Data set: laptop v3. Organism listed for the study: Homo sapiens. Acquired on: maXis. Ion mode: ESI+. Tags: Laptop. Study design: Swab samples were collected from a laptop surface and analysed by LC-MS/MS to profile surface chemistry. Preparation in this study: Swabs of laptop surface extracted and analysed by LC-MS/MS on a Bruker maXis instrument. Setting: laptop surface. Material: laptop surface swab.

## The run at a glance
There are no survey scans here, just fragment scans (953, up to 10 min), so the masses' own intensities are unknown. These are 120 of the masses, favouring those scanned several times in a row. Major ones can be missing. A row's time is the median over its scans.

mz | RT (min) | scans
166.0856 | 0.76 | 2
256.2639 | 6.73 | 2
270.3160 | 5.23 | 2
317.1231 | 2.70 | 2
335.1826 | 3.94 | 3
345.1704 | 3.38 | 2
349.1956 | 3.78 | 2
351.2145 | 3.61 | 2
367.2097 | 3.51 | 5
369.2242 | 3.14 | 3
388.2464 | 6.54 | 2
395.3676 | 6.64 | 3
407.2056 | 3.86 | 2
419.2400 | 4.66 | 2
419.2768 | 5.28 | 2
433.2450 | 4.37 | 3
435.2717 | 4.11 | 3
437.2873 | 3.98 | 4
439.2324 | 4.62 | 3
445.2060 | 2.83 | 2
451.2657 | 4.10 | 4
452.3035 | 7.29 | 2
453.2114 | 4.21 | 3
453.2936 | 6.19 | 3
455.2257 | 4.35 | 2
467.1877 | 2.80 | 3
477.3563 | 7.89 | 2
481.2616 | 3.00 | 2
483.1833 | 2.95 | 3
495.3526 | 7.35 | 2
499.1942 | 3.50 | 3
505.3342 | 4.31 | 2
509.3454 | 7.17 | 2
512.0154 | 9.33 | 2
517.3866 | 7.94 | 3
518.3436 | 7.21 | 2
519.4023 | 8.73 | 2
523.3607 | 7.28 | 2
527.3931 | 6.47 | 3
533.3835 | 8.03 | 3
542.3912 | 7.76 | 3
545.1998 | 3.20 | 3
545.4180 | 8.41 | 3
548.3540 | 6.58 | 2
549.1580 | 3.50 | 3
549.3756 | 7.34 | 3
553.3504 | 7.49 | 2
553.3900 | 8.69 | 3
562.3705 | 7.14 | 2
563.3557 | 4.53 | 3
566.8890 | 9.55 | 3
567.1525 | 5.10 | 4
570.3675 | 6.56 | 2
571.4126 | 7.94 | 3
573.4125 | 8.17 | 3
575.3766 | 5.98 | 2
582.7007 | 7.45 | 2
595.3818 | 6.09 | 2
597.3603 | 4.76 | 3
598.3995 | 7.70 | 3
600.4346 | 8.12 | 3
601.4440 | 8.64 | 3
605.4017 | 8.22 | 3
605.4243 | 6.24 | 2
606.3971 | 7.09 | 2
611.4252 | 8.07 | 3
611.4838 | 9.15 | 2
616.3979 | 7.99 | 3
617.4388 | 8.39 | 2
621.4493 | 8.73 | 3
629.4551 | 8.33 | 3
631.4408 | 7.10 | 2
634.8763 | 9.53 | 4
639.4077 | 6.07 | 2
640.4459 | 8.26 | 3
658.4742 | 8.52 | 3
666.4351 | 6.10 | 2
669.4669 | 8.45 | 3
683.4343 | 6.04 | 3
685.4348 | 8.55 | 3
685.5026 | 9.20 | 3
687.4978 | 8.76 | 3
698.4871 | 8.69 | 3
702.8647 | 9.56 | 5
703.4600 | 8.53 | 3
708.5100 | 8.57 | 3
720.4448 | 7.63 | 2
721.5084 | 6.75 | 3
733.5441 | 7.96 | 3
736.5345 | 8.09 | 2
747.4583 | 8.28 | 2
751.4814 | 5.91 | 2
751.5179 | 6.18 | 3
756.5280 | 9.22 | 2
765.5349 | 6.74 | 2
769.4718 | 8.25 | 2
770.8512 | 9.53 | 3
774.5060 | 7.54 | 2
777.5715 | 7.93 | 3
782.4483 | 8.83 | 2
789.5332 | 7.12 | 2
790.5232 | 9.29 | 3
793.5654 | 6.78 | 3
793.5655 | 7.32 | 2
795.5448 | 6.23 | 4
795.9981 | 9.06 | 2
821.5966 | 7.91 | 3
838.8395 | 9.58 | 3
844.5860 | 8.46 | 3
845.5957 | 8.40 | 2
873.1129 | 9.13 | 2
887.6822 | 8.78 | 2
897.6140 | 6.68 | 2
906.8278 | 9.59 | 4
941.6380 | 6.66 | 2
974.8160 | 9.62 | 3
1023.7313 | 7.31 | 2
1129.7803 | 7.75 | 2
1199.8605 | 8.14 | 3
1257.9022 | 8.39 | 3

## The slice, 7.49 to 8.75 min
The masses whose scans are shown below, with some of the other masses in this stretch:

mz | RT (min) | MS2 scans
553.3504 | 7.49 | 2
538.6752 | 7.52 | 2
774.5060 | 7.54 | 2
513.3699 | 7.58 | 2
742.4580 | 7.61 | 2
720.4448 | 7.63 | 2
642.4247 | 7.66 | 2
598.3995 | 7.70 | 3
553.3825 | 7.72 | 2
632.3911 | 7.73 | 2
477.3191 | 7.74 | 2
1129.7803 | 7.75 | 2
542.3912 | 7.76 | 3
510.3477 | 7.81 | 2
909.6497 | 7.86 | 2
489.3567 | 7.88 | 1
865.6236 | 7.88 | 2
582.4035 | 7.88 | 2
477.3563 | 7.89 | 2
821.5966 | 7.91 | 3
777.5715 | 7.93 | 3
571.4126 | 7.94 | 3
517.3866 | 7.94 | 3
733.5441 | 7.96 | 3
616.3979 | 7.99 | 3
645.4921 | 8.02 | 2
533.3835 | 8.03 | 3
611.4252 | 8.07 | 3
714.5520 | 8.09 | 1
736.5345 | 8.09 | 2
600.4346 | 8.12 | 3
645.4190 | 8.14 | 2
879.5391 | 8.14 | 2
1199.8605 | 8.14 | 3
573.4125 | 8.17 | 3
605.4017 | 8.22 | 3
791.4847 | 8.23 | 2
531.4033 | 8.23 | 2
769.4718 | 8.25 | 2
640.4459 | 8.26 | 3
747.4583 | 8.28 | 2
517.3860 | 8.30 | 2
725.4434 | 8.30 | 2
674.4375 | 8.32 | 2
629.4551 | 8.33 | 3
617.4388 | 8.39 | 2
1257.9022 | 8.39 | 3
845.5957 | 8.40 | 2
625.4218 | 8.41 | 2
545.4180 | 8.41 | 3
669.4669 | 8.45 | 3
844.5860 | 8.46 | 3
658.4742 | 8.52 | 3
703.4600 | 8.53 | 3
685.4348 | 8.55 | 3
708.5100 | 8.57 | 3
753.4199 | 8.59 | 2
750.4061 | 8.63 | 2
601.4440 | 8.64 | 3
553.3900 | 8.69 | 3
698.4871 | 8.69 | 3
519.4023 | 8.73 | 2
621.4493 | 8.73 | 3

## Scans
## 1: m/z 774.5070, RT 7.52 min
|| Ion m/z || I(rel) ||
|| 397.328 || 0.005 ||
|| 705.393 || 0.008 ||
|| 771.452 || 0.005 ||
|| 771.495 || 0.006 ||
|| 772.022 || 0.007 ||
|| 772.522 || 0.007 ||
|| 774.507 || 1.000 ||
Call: Ion formula probably C44H73NO8P+. This scan alone may not settle the call.

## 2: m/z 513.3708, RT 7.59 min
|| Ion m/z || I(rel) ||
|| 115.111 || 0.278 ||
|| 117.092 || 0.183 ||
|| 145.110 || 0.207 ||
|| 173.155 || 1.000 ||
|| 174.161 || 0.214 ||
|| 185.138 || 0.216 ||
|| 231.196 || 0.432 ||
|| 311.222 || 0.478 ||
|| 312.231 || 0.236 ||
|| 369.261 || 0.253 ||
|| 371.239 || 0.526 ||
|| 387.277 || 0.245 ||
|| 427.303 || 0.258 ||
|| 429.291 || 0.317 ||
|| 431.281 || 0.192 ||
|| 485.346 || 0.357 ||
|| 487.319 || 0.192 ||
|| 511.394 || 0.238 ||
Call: Low-mass fragments fit 117.092 C6H13O2+. Formula: undetermined. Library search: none.

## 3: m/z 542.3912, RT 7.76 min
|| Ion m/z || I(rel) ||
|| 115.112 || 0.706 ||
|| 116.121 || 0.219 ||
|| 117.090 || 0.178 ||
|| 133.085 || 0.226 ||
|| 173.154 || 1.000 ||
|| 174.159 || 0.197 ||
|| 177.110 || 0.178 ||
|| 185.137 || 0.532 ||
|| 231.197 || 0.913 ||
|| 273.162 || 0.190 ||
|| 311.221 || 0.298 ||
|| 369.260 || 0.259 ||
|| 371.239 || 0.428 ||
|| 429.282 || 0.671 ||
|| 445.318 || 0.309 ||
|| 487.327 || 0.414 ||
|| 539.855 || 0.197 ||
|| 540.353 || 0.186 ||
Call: Low-mass fragments fit 173.154 C10H21O2+, 115.112 C7H15O+. Formula: undetermined. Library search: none.

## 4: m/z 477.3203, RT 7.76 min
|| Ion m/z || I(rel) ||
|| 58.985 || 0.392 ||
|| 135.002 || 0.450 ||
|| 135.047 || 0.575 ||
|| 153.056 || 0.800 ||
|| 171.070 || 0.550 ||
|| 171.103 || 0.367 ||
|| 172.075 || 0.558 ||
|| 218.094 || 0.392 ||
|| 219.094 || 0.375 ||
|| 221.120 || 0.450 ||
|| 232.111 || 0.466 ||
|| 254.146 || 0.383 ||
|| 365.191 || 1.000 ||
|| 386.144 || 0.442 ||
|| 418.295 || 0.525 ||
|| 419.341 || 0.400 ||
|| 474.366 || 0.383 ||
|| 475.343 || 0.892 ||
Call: Ion formula probably C28H45O6+. This scan alone may not settle the call. Much of the strong signal is not assigned to this ion.

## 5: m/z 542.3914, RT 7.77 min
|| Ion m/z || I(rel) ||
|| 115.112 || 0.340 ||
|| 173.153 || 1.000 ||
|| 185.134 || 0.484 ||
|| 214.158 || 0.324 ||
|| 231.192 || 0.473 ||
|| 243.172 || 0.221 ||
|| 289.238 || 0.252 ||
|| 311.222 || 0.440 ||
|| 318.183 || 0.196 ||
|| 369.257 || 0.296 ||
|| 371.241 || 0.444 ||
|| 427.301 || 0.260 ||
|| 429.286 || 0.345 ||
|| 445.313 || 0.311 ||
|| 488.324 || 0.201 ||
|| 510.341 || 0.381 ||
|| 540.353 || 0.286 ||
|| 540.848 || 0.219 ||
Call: Low-mass fragments fit 115.112 C7H15O+. Formula: undetermined. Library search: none.

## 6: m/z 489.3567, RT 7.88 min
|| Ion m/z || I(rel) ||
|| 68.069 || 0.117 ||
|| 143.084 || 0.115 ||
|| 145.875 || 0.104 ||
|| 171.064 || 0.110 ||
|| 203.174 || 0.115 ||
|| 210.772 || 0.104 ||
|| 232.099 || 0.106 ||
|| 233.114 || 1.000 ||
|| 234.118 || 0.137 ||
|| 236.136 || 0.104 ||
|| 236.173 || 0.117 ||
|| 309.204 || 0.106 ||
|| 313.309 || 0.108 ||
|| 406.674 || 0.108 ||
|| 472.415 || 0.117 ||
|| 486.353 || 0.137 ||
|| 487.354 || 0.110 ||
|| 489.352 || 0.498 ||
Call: Ion formula probably C30H49O5+. Much of the strong signal is not assigned to this ion.

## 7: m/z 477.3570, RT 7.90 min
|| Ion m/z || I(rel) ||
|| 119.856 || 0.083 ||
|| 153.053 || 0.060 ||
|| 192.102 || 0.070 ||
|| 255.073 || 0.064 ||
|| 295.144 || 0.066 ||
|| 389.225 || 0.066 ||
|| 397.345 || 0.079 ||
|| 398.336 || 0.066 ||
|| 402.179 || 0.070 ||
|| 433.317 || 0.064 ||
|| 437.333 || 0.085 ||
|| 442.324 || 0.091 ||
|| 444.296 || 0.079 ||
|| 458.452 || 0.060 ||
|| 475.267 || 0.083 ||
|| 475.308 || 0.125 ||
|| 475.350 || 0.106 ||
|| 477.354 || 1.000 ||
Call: Ion formula probably C29H49O5+. This scan alone may not settle the call.

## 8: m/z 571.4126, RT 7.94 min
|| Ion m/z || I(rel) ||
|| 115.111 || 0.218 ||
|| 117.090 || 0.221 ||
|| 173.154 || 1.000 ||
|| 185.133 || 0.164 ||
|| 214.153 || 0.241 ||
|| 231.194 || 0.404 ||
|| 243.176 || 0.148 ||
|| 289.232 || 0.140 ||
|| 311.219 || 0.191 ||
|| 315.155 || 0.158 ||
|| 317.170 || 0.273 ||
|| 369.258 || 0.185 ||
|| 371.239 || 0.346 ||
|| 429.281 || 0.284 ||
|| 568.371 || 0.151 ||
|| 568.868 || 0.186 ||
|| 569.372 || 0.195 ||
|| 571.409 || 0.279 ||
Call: Low-mass fragments fit 173.154 C10H21O2+. Formula: undetermined. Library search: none.

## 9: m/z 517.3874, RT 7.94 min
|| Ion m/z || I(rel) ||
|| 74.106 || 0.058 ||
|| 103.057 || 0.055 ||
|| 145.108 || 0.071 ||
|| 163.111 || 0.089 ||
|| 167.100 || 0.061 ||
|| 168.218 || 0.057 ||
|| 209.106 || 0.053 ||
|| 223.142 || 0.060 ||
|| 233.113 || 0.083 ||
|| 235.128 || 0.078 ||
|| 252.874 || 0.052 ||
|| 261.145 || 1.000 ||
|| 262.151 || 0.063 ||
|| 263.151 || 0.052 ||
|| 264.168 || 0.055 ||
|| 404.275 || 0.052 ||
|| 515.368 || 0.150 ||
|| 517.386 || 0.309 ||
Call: C30H54NaO5+; most likely C30H54O5 as [M+Na]+. No structure assigned. This scan alone may not settle the call. Estimated probability 0.92.
Peak assignments: 163.111 = C11H15O+; 261.145 = C14H22NaO3+; 517.386 = C30H54NaO5+ (precursor)

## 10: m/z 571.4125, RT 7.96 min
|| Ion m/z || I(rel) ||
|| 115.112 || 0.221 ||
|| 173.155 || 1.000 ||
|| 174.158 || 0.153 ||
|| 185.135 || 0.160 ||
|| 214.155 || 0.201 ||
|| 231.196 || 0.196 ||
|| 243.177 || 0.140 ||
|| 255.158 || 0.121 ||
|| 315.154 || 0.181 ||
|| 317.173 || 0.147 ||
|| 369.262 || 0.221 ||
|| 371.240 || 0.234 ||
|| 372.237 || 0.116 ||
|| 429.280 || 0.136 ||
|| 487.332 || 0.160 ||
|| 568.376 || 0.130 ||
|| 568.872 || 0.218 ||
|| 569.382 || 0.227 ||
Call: Low-mass fragments fit 173.155 C10H21O2+, 115.112 C7H15O+. Formula: undetermined. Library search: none.

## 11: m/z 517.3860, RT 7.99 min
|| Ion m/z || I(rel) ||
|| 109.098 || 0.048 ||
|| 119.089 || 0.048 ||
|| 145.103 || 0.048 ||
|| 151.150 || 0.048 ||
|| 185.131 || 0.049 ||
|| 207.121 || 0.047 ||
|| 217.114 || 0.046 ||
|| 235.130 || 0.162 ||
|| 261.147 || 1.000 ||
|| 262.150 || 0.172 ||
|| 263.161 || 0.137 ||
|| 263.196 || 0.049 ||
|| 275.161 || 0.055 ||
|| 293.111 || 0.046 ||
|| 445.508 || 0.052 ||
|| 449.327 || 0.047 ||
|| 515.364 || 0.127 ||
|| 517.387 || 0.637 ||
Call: C30H54NaO5+; most likely C30H54O5 as [M+Na]+. No structure assigned. This scan alone may not settle the call. Estimated probability 0.92.
Peak assignments: 235.130 = C12H20NaO3+; 263.161 = C14H24NaO3+; 275.161 = C15H24NaO3+; 517.387 = C30H54NaO5+ (precursor)

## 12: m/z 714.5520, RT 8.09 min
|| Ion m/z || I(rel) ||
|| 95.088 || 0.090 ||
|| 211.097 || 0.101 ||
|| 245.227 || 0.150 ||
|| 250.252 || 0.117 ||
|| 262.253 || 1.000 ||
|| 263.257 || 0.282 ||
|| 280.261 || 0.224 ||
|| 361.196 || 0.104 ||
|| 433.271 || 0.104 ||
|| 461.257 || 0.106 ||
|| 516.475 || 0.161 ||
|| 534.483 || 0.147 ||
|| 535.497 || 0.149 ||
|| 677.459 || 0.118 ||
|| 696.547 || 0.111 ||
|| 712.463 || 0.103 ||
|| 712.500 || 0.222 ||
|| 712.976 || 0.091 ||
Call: Tentatively the lipid HexCer 34:2;O3 (C40H75NO9, [M+H]+). Estimated probability 0.57.
Peak assignments: 211.097 = C11H15O4+; 245.227 = C18H29+; 250.252 = C17H32N+; 262.253 = C18H32N+

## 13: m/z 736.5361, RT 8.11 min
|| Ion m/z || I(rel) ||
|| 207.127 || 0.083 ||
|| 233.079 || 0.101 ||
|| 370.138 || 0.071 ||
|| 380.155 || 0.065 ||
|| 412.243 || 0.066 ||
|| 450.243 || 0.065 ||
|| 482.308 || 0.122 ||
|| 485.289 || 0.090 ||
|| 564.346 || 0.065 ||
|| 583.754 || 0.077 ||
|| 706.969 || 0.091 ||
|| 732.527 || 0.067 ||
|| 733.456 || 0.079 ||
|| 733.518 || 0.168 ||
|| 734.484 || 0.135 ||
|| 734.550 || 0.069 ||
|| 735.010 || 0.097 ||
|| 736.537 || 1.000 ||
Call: Appears at about the same time as scan 12, and together they fit one molecule, C40H75NO9, as [M+H]+ there and [M+Na]+ here. The ion is then C40H75NNaO9+.

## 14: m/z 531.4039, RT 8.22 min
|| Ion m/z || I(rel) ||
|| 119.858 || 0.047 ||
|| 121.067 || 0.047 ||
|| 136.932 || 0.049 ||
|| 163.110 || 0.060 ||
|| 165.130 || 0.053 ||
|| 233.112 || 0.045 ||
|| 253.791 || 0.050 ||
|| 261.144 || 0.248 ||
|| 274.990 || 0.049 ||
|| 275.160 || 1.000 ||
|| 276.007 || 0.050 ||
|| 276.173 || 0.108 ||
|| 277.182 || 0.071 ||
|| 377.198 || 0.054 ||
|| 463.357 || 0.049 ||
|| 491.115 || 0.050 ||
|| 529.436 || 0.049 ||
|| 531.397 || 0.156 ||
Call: Ion formula probably C33H55O5+. Much of the strong signal is not assigned to this ion.

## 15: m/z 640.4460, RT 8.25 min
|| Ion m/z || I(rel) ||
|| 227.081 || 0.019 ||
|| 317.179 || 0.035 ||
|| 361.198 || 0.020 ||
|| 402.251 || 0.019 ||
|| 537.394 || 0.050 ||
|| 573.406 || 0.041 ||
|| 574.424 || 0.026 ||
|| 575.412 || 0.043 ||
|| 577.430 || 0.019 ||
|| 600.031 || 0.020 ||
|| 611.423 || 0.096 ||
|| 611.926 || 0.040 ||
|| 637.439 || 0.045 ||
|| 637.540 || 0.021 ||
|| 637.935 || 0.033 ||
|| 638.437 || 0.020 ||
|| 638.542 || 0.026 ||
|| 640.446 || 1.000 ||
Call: Ion formula probably C37H64NNaO4P+. This scan alone may not settle the call.

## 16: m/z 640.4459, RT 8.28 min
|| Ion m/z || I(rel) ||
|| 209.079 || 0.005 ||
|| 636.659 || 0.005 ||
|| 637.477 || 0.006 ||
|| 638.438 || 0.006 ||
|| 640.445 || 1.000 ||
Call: Ion formula probably C37H64NNaO4P+. This scan alone may not settle the call.

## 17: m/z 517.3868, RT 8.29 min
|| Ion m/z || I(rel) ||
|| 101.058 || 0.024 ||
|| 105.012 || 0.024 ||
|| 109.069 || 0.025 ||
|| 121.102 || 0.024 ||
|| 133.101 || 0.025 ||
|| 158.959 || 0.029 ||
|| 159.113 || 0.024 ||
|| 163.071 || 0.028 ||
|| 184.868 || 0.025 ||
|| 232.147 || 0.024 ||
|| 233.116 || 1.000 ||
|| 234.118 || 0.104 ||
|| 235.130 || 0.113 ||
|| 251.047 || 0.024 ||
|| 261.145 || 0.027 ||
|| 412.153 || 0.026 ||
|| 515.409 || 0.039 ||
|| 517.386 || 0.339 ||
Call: C30H54NaO5+; most likely C30H54O5 as [M+Na]+. No structure assigned. This scan alone may not settle the call. Estimated probability 0.82.
Peak assignments: 235.130 = C12H20NaO3+; 517.386 = C30H54NaO5+ (precursor)

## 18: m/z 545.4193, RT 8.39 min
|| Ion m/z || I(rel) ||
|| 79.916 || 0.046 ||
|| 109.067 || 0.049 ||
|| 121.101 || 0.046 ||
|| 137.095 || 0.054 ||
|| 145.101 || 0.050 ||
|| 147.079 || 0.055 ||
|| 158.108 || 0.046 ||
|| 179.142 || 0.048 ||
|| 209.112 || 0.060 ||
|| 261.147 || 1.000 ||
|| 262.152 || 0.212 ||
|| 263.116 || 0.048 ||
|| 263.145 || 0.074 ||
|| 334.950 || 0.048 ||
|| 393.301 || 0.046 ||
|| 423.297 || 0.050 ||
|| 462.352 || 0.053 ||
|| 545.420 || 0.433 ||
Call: Ion formula probably C32H58NaO5+. This scan alone may not settle the call. Estimated probability 0.78.
Peak assignments: 121.101 = C9H13+; 145.101 = C11H13+; 147.079 = C8H12NaO+; 179.142 = C10H20NaO+; 393.301 = C24H41O4+; 545.420 = C32H58NaO5+ (precursor)

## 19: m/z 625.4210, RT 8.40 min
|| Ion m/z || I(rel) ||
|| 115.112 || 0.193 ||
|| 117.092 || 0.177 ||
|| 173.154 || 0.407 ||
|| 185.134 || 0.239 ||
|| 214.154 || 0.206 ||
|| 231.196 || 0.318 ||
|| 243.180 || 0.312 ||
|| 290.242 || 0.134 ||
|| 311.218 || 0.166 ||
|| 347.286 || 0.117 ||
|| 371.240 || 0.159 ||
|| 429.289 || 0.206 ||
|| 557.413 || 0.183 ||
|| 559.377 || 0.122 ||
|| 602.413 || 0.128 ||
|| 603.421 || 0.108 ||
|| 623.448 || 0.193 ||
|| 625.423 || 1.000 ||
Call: Low-mass fragments fit 173.154 C10H21O2+, 115.112 C7H15O+. Formula: undetermined. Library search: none.

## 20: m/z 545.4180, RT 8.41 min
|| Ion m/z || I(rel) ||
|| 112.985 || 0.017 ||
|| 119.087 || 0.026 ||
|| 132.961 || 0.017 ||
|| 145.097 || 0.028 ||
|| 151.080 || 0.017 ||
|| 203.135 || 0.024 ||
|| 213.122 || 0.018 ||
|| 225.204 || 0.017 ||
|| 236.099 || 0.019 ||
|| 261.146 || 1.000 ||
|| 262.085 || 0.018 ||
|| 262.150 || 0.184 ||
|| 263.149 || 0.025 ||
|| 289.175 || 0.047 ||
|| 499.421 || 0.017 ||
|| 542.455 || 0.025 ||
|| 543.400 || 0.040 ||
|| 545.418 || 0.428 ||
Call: Ion formula probably C32H58NaO5+. Estimated probability 0.80.
Peak assignments: 261.146 = C14H22NaO3+; 545.418 = C32H58NaO5+ (precursor)

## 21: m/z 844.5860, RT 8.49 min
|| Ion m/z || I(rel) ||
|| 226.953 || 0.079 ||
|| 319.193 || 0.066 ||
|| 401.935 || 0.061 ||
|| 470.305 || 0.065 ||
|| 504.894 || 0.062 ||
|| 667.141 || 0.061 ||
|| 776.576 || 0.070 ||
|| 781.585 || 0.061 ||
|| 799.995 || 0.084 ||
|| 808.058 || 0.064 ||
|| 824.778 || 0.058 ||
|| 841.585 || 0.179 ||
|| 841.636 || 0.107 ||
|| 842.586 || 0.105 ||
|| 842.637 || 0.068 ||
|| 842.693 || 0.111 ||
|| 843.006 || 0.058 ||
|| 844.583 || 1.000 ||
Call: Ion formula probably C49H83NO8P+.

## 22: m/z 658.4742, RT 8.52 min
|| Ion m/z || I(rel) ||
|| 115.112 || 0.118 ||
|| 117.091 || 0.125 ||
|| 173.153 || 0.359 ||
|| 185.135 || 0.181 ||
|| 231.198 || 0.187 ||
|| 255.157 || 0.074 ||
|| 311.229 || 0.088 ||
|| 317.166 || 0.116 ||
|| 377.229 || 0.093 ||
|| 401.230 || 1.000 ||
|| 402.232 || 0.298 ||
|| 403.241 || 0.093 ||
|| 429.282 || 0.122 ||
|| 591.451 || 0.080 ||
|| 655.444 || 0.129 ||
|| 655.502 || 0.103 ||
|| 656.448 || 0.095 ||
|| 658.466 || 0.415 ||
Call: Ion formula probably C38H66NaO7+. What was isolated is the M+1 isotope of that ion. Estimated probability 0.60.

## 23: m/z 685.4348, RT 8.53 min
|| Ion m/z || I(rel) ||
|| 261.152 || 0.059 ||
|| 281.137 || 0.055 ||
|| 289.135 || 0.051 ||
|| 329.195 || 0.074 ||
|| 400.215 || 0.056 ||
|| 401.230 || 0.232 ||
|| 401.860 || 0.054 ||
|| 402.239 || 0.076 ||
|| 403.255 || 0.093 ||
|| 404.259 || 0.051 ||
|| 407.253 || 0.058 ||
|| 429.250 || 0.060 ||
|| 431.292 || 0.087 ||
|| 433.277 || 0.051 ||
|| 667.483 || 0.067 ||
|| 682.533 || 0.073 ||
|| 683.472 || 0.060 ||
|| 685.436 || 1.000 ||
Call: Ion formula probably C42H63NaO4P+. This ion alone may not settle the call.

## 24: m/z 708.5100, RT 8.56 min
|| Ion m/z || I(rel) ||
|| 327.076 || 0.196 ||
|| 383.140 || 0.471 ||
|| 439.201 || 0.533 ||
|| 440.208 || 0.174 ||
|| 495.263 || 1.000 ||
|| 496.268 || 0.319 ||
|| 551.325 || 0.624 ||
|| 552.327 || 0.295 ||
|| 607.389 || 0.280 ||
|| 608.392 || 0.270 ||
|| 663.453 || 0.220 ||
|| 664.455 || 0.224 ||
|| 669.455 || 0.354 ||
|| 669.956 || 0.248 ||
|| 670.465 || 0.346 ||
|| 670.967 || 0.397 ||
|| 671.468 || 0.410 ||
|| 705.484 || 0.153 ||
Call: Mass differences fit C2H7N to 663.453. Formula: undetermined. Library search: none.

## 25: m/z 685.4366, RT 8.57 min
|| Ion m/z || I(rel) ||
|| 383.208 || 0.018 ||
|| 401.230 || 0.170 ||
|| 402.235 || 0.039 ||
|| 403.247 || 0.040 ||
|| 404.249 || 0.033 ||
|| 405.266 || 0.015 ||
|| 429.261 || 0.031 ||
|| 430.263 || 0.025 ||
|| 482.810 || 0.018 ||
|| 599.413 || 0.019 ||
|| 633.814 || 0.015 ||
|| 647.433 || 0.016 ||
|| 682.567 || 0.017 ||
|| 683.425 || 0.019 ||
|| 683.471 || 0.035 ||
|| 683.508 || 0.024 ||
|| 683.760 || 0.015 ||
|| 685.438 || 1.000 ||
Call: Ion formula probably C42H63NaO4P+. This ion alone may not settle the call.

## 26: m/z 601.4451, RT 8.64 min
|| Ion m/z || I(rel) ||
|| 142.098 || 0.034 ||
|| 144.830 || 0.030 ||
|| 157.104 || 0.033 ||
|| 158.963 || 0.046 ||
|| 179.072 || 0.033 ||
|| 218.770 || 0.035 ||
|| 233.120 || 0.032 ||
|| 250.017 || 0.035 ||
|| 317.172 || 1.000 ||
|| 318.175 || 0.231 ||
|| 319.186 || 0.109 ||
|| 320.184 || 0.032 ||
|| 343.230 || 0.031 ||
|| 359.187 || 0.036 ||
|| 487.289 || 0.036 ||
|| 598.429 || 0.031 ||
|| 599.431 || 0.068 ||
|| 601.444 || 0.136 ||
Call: Ion formula probably C37H61O6+. This scan alone may not settle the call.

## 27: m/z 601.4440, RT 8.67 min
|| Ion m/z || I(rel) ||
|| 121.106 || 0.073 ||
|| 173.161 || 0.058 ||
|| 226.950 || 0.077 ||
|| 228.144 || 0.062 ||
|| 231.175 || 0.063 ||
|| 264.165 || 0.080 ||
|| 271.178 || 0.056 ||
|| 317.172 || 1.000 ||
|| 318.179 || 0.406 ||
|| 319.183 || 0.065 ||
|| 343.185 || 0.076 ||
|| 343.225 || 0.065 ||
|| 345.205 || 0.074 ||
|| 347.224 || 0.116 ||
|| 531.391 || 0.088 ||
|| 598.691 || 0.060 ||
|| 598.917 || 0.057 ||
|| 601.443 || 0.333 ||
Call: Ion formula probably C37H61O6+. This scan alone may not settle the call.

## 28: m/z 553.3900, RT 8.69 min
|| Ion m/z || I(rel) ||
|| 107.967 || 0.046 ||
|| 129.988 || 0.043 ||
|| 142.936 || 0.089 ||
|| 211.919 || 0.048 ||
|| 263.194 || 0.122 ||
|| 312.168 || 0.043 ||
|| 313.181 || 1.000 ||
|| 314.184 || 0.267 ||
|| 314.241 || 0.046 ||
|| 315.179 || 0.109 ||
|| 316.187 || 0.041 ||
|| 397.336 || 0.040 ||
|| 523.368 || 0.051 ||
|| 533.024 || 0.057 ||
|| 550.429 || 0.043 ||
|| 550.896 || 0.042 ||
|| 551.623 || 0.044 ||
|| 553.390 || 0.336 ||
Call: Ion formula probably C30H58NaO5S+. Estimated probability 0.71.
Structure candidates for C30H58O5S [M+Na]+, most likely first: Didodecyl 3,3'-sulphinylbispropionate, CCCCCCCCCCCCOC(=O)CC[S+]([O-])CCC(=O)OCCCCCCCCCCCC 37%; not listed 63%

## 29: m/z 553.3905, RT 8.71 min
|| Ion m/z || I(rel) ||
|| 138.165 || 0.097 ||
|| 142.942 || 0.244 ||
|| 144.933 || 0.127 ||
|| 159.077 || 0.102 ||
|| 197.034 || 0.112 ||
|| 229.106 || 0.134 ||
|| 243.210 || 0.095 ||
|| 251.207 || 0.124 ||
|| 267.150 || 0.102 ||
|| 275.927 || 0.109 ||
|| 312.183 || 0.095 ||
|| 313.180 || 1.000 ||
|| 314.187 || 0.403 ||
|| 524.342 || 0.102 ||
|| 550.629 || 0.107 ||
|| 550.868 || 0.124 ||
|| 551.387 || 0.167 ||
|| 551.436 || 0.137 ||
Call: Ion formula probably C30H58NaO5S+. This scan alone may not settle the call. Estimated probability 0.69.
Structure candidates for C30H58O5S [M+Na]+, most likely first: Didodecyl 3,3'-sulphinylbispropionate, CCCCCCCCCCCCOC(=O)CC[S+]([O-])CCC(=O)OCCCCCCCCCCCC 24%; not listed 76%
Peak assignments: 142.942 = C2NaO4S+; 229.106 = C11H17O5+; 313.180 = C15H30NaO3S+

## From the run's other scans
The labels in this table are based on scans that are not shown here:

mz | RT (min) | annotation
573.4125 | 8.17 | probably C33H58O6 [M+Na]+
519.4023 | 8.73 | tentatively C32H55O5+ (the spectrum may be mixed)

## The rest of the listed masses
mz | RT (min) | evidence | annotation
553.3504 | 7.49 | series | likely a PEG-type polymer or detergent, in a series 44.026 Da apart in neutral mass
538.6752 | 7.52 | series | likely a PEG-type polymer or detergent, in a series 44.026 Da apart in neutral mass
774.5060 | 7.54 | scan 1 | tentatively C44H73NO8P+, in a PEG-type series, so probably a contaminant
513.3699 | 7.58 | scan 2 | not assigned
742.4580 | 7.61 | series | likely a PEG-type polymer or detergent, in a series 44.026 Da apart in neutral mass
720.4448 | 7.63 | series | likely a PEG-type polymer or detergent, in a series 44.026 Da apart in neutral mass
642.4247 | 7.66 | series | likely a PEG-type polymer or detergent, in a series 44.026 Da apart in neutral mass
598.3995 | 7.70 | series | likely a PEG-type polymer or detergent, in a series 44.026 Da apart in neutral mass
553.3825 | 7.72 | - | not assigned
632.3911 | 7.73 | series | likely a PEG-type polymer or detergent, in a series 44.026 Da apart in neutral mass
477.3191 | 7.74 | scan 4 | tentatively C28H45O6+ (the spectrum may be mixed)
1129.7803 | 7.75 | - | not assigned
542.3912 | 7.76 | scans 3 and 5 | not assigned
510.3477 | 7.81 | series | likely a PEG-type polymer or detergent, in a series 44.026 Da apart in neutral mass
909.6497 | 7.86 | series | likely a PEG-type polymer or detergent, in a series 44.026 Da apart in neutral mass
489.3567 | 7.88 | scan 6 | tentatively C30H49O5+ (the spectrum may be mixed)
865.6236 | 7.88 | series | likely a PEG-type polymer or detergent, in a series 44.026 Da apart in neutral mass
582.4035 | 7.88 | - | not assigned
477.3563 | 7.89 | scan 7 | tentatively C29H49O5+
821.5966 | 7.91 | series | likely a PEG-type polymer or detergent, in a series 44.026 Da apart in neutral mass
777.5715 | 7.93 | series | likely a PEG-type polymer or detergent, in a series 44.026 Da apart in neutral mass
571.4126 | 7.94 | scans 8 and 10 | not assigned
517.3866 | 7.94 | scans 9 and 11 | probably C30H54O5 [M+Na]+
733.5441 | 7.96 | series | likely a PEG-type polymer or detergent, in a series 44.026 Da apart in neutral mass
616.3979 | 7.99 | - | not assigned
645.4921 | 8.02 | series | likely a PEG-type polymer or detergent, in a series 44.026 Da apart in neutral mass
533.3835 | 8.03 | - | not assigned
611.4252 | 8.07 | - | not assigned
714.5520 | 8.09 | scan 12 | tentatively HexCer 34:2;O3, C40H75NO9 [M+H]+
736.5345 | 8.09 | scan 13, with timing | probably [M+Na]+ of the molecule that gives 714.5520 (tentatively HexCer 34:2;O3)
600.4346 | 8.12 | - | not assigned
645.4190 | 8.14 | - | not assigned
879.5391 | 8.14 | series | likely a PEG-type polymer or detergent, in a series 44.026 Da apart in neutral mass
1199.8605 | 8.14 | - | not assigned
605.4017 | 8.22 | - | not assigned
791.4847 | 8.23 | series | likely a PEG-type polymer or detergent, in a series 44.026 Da apart in neutral mass
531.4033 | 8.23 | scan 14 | tentatively C33H55O5+ (the spectrum may be mixed)
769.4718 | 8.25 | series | likely a PEG-type polymer or detergent, in a series 44.026 Da apart in neutral mass
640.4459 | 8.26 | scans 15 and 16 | tentatively C37H64NNaO4P+
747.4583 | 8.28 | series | likely a PEG-type polymer or detergent, in a series 44.026 Da apart in neutral mass
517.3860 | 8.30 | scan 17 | probably C30H54O5 [M+Na]+
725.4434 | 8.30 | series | likely a PEG-type polymer or detergent, in a series 44.026 Da apart in neutral mass
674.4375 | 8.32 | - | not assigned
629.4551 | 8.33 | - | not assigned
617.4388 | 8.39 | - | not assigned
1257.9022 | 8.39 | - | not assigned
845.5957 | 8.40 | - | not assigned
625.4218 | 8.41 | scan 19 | not assigned
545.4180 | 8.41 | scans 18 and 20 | tentatively C32H58NaO5+
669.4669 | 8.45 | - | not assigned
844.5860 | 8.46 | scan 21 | tentatively C49H83NO8P+
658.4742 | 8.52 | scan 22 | perhaps an isotope peak of C38H66NaO7+
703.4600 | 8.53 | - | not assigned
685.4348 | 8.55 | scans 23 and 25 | tentatively C42H63NaO4P+
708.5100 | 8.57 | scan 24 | not assigned
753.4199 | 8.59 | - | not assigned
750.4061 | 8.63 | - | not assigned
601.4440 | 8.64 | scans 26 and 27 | tentatively C37H61O6+
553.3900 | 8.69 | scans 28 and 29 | tentatively C30H58NaO5S+
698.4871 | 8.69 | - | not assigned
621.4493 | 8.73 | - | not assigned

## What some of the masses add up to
- At 8.09 min, 2 masses probably come from one molecule, tentatively HexCer 34:2;O3 (C40H75NO9): 714.5520 [M+H]+ and 736.5345 [M+Na]+.